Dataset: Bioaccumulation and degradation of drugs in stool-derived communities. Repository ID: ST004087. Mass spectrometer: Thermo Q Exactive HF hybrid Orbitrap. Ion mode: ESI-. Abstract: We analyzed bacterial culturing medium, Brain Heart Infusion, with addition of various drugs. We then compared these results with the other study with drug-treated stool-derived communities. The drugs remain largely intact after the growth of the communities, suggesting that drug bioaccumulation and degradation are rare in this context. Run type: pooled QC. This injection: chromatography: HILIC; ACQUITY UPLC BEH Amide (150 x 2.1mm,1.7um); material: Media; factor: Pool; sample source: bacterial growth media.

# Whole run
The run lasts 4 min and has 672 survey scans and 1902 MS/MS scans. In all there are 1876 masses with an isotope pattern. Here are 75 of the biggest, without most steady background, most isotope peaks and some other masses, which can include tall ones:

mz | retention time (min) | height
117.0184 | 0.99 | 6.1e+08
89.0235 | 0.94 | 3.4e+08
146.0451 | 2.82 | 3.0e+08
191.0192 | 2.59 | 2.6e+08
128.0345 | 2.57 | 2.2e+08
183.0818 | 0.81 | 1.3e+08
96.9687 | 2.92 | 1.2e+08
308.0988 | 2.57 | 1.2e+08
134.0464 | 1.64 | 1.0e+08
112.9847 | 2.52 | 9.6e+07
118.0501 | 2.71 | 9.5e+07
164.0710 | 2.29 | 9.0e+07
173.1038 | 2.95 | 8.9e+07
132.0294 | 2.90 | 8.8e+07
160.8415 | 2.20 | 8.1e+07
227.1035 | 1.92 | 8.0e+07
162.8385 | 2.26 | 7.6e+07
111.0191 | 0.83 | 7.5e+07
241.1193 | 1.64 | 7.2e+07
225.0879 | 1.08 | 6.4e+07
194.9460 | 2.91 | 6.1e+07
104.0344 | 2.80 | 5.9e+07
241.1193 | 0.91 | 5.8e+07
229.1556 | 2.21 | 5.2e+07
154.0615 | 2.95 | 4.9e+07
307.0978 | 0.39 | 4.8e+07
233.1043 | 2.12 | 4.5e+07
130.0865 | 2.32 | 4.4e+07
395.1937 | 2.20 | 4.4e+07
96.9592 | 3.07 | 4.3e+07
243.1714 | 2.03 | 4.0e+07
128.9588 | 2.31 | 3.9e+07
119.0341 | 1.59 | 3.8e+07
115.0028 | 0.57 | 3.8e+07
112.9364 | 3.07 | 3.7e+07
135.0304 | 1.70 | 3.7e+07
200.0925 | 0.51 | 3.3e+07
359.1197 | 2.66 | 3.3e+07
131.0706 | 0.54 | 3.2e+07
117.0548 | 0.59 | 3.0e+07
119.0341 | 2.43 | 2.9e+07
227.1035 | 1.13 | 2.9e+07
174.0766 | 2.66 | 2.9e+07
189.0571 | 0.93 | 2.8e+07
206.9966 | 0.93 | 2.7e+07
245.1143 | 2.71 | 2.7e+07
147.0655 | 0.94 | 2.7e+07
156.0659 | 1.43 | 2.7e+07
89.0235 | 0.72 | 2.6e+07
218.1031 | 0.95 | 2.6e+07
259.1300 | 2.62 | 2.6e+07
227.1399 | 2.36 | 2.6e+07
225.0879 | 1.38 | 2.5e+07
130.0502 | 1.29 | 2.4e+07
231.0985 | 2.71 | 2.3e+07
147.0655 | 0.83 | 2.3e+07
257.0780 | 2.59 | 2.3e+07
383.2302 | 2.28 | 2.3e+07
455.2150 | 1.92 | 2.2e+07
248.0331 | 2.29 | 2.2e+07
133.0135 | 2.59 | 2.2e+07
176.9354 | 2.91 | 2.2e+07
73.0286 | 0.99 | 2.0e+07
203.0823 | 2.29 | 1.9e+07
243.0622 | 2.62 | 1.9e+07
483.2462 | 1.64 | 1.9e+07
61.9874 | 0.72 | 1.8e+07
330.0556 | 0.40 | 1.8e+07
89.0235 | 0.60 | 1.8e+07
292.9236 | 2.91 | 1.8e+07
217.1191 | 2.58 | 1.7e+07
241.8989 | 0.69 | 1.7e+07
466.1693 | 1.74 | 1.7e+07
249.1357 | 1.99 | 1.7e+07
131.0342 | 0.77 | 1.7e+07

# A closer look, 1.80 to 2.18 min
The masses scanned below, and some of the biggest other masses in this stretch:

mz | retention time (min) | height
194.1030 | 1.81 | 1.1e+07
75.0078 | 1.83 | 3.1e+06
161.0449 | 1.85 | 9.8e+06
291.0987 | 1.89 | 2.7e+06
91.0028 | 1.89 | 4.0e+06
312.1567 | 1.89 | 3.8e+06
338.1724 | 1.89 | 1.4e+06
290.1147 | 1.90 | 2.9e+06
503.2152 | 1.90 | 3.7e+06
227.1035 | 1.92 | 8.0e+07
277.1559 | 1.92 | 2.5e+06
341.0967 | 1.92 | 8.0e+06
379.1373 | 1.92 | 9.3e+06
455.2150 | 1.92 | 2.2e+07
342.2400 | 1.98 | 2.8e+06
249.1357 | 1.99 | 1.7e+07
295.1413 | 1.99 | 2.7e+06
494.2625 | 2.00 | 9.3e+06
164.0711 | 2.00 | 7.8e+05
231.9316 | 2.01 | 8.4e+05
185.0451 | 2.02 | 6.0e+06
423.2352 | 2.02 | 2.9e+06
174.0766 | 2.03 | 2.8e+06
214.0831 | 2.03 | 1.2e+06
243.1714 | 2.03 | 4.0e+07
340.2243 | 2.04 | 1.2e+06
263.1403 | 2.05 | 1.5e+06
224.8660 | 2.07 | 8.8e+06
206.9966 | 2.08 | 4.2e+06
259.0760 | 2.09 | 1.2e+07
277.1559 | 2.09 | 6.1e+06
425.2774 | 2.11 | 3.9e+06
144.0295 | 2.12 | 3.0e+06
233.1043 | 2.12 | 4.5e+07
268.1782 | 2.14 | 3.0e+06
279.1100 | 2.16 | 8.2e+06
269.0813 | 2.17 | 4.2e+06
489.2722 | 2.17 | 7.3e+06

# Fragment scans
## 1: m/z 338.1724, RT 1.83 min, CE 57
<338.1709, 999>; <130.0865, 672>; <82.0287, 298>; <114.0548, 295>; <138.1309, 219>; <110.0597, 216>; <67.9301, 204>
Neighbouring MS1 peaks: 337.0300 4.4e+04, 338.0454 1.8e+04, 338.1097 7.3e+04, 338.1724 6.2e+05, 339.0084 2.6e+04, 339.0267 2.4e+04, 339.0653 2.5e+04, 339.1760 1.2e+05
C16H24N3O5-; most likely C16H25N3O5 as [M-H]-. No structure assigned. A better scan would help confirm this.
Peak formulas, by exact mass: 82.0287 C4H4NO- | 110.0597 C6H8NO- | 114.0548 C5H8NO2- | 130.0865 C6H12NO2- | 338.1709 C16H24N3O5- (precursor)
Ranked candidates for C16H25N3O5 [M-H]-: CCC(C)C(NC(=O)C1CCCN1C(=O)C1CCC(=O)N1)C(=O)O (in silico) (0.06) | CC(C)CC(NC(=O)C1CCCN1C(=O)C1CCC(=O)N1)C(=O)O (in silico) (0.04) | other (0.90)

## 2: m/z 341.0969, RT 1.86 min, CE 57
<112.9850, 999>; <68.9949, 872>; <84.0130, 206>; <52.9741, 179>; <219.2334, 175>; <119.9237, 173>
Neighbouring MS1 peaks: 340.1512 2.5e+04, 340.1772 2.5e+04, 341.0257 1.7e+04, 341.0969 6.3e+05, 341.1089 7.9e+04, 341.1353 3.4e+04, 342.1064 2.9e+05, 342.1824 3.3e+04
Tentatively Pyroglutamylvaline, CC(C)C(NC(=O)C1CCC(=O)N1)C(=O)O or a related isomer (C10H16N2O4, [M+CF3COO]-). This ion alone may not settle the call.
Peak formulas, by exact mass: 68.9949 CF3- | 112.9850 C2F3O2-

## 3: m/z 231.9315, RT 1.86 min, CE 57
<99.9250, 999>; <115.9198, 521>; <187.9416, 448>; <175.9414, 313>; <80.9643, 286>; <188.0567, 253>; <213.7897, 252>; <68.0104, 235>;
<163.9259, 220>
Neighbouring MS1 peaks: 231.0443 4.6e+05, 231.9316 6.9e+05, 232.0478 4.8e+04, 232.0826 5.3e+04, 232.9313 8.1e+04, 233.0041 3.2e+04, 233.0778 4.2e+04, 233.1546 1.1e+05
Likely inorganic or metal-containing ion.

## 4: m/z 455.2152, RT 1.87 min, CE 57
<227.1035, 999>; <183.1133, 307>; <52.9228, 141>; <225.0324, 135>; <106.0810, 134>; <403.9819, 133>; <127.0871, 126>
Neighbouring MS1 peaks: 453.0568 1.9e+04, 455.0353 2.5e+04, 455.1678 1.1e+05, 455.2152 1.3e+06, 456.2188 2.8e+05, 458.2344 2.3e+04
Elutes with scan 2, and together they fit one molecule, C10H16N2O4, as [M+CF3COO]- there and [2M-H]- here. So this ion is probably C20H31N4O8-.
Peak formulas, by exact mass: 127.0871 C6H11N2O- | 183.1133 C9H15N2O2- | 227.1035 C10H15N2O4-

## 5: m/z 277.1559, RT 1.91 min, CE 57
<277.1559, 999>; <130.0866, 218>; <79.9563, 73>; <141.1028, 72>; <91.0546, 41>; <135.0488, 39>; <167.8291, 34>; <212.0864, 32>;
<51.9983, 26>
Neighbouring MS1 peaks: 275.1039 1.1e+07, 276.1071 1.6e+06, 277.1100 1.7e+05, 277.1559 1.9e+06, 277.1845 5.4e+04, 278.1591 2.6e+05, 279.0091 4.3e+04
Tentatively H-Phe-Leu-OH, CC(C)CC(NC(=O)C(N)Cc1ccccc1)C(=O)O or a related isomer (C15H22N2O3, [M-H]-). A better scan would help confirm this.
Peak formulas, by exact mass: 91.0546 C7H7- | 130.0866 C6H12NO2- | 141.1028 C7H13N2O- | 277.1559 C15H21N2O3- (precursor)
Ranked candidates for C15H22N2O3 [M-H]-: H-Phe-Leu-OH, CC(C)CC(NC(=O)C(N)Cc1ccccc1)C(=O)O (0.26) | Phenylalanylisoleucine, CCC(C)C(NC(=O)C(N)Cc1ccccc1)C(=O)O (0.18) | other (0.56)

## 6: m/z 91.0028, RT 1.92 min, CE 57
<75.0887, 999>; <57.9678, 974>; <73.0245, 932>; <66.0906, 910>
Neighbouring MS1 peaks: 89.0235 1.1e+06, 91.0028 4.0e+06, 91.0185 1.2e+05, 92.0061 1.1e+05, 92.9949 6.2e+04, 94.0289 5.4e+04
Likely inorganic or metal-containing ion. A better scan would help confirm this.

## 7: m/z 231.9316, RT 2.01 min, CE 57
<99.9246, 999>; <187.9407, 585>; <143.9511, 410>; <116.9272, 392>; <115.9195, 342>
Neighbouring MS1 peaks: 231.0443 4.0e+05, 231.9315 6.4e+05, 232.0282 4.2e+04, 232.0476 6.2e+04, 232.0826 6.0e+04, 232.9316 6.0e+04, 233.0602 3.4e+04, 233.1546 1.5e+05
Likely inorganic or metal-containing ion.

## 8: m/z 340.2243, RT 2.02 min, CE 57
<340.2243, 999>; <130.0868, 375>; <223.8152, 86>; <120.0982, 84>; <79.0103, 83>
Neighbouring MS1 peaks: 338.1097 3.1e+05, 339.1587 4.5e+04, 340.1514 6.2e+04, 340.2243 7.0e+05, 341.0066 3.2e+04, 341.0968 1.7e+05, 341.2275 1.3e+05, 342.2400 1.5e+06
Tentative composition C17H30N3O4-.
Peak formulas, by exact mass: 130.0868 C6H12NO2- | 340.2243 C17H30N3O4- (precursor)

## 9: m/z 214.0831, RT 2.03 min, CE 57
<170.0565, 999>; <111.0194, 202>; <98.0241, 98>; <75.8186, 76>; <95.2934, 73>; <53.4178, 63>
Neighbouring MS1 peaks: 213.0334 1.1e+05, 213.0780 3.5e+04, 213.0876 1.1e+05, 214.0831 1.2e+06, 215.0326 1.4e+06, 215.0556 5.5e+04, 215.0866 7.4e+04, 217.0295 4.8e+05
C8H12N3O4-; most likely C8H13N3O4 as [M-H]-. No structure assigned.
Peak formulas, by exact mass: 98.0241 C4H4NO2- | 111.0194 C4H3N2O2- | 170.0565 C6H8N3O3-
Ranked candidates for C8H13N3O4 [M-H]-: CC(O)C1NC(=O)C(CC(N)=O)NC1=O (in silico) (0.08) | CC(O)C1NC(=O)CNC(=O)CNC1=O (in silico) (0.06) | other (0.86)

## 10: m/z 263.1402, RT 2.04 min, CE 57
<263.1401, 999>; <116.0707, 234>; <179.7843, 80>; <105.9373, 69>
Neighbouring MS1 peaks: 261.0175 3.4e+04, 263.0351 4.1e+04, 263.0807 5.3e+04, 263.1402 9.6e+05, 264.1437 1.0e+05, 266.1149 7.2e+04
[M-H]- of C14H20N2O3; probably Phenylalanylvaline, CC(C)C(NC(=O)C(N)Cc1ccccc1)C(=O)O or a near isomer. Likely class: Carboxylic acids and derivatives. A better scan would help confirm this.
Peak formulas, by exact mass: 116.0707 C5H10NO2- | 263.1401 C14H19N2O3- (precursor)

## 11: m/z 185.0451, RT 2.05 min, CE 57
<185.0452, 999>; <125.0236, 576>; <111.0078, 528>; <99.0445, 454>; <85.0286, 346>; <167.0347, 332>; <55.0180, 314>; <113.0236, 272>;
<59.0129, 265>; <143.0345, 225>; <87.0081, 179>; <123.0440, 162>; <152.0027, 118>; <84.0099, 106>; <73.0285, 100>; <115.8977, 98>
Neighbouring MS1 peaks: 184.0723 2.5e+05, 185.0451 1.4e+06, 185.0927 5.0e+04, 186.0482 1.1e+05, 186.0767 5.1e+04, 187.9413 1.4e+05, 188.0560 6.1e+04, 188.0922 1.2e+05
Tentative composition C8H9O5-. The call may need more than this one scan.
Peak formulas, by exact mass: 55.0180 C3H3O- | 59.0129 C2H3O2- | 73.0285 C3H5O2- | 85.0286 C4H5O2- | 87.0081 C3H3O3- | 99.0445 C5H7O2- | 111.0078 C5H3O3- | 113.0236 C5H5O3- | 123.0440 C7H7O2- | 125.0236 C6H5O3- | 143.0345 C6H7O4- | 167.0347 C8H7O4- | 185.0452 C8H9O5- (precursor)

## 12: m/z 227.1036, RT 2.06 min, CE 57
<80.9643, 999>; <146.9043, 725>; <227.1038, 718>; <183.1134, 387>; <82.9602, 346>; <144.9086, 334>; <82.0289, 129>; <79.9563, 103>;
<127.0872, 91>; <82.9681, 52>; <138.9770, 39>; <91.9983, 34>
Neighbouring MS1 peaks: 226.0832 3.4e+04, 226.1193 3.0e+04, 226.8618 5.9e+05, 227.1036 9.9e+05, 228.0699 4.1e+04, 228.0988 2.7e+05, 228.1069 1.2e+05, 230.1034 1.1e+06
Comes out with scan 2, and the two masses fit one molecule, C10H16N2O4, as [M+CF3COO]- there and [M-H]- here. So this ion is probably C10H15N2O4-.

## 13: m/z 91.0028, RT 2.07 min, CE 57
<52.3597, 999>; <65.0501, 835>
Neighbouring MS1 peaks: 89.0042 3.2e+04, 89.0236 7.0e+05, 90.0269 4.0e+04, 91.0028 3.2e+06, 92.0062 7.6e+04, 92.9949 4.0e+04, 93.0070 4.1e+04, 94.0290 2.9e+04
Likely inorganic or metal-containing ion. A better scan would help confirm this.

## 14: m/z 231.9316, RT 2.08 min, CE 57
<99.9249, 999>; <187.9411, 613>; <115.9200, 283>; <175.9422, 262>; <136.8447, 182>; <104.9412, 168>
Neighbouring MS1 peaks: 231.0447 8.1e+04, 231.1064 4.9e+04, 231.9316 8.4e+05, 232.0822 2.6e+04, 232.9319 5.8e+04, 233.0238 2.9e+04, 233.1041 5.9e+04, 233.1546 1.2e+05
Likely inorganic or metal-containing ion.

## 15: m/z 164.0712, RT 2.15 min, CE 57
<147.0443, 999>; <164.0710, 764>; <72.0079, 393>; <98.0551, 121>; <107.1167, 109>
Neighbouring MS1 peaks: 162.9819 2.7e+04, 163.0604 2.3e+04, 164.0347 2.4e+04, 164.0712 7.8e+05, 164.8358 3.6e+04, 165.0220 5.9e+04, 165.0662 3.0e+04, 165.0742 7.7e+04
Composition C9H10NO2-; not identified further. Likely class: Carboxylic acids and derivatives.
Peak formulas, by exact mass: 72.0079 C2H2NO2- | 147.0443 C9H7O2- | 164.0710 C9H10NO2- (precursor)

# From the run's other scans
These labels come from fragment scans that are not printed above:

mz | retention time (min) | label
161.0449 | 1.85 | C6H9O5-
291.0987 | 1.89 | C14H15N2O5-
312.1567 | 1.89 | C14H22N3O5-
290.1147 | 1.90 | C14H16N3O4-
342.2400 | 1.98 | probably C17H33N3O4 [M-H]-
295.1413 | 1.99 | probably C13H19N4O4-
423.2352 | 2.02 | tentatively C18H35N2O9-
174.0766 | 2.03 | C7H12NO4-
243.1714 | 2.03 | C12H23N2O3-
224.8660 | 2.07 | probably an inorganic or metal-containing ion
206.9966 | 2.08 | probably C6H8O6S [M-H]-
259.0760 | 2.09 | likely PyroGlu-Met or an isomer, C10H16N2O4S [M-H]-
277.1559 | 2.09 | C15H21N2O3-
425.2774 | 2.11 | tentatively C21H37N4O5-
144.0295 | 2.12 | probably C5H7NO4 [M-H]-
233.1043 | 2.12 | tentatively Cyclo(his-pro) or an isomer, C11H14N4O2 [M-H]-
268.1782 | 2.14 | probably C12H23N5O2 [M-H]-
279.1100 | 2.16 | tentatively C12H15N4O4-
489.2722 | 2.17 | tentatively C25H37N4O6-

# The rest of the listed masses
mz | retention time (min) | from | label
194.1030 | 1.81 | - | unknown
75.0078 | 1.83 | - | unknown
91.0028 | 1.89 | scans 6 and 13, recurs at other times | probably an inorganic or metal-containing ion (perhaps background, or a peak's tail)
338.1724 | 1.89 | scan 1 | probably C16H25N3O5 [M-H]-
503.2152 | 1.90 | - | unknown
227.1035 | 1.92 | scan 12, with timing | probably [M-H]- of the molecule that gives 341.0967 (tentatively Pyroglutamylvaline or an isomer)
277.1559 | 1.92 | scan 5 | tentatively H-Phe-Leu-OH or an isomer, C15H22N2O3 [M-H]-
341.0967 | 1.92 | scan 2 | tentatively Pyroglutamylvaline or an isomer, C10H16N2O4 [M+CF3COO]-
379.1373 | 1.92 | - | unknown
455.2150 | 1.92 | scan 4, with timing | probably [2M-H]- of the molecule that gives 341.0967 (tentatively Pyroglutamylvaline or an isomer)
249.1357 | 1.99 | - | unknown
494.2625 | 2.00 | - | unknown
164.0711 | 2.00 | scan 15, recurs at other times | C9H10NO2- (perhaps background, or a peak's tail)
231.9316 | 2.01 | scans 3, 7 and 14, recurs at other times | probably an inorganic or metal-containing ion (perhaps background, or a peak's tail)
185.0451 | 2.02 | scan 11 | tentatively C8H9O5-
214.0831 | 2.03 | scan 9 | probably C8H13N3O4 [M-H]-
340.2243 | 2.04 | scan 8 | tentatively C17H30N3O4-
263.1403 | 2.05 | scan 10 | likely Phenylalanylvaline or an isomer, C14H20N2O3 [M-H]-
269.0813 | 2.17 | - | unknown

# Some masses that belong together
- At 1.92 min, 3 masses probably come from one molecule, tentatively Pyroglutamylvaline or an isomer (C10H16N2O4): 341.0967 [M+CF3COO]-, 227.1035 [M-H]- and 455.2150 [2M-H]-.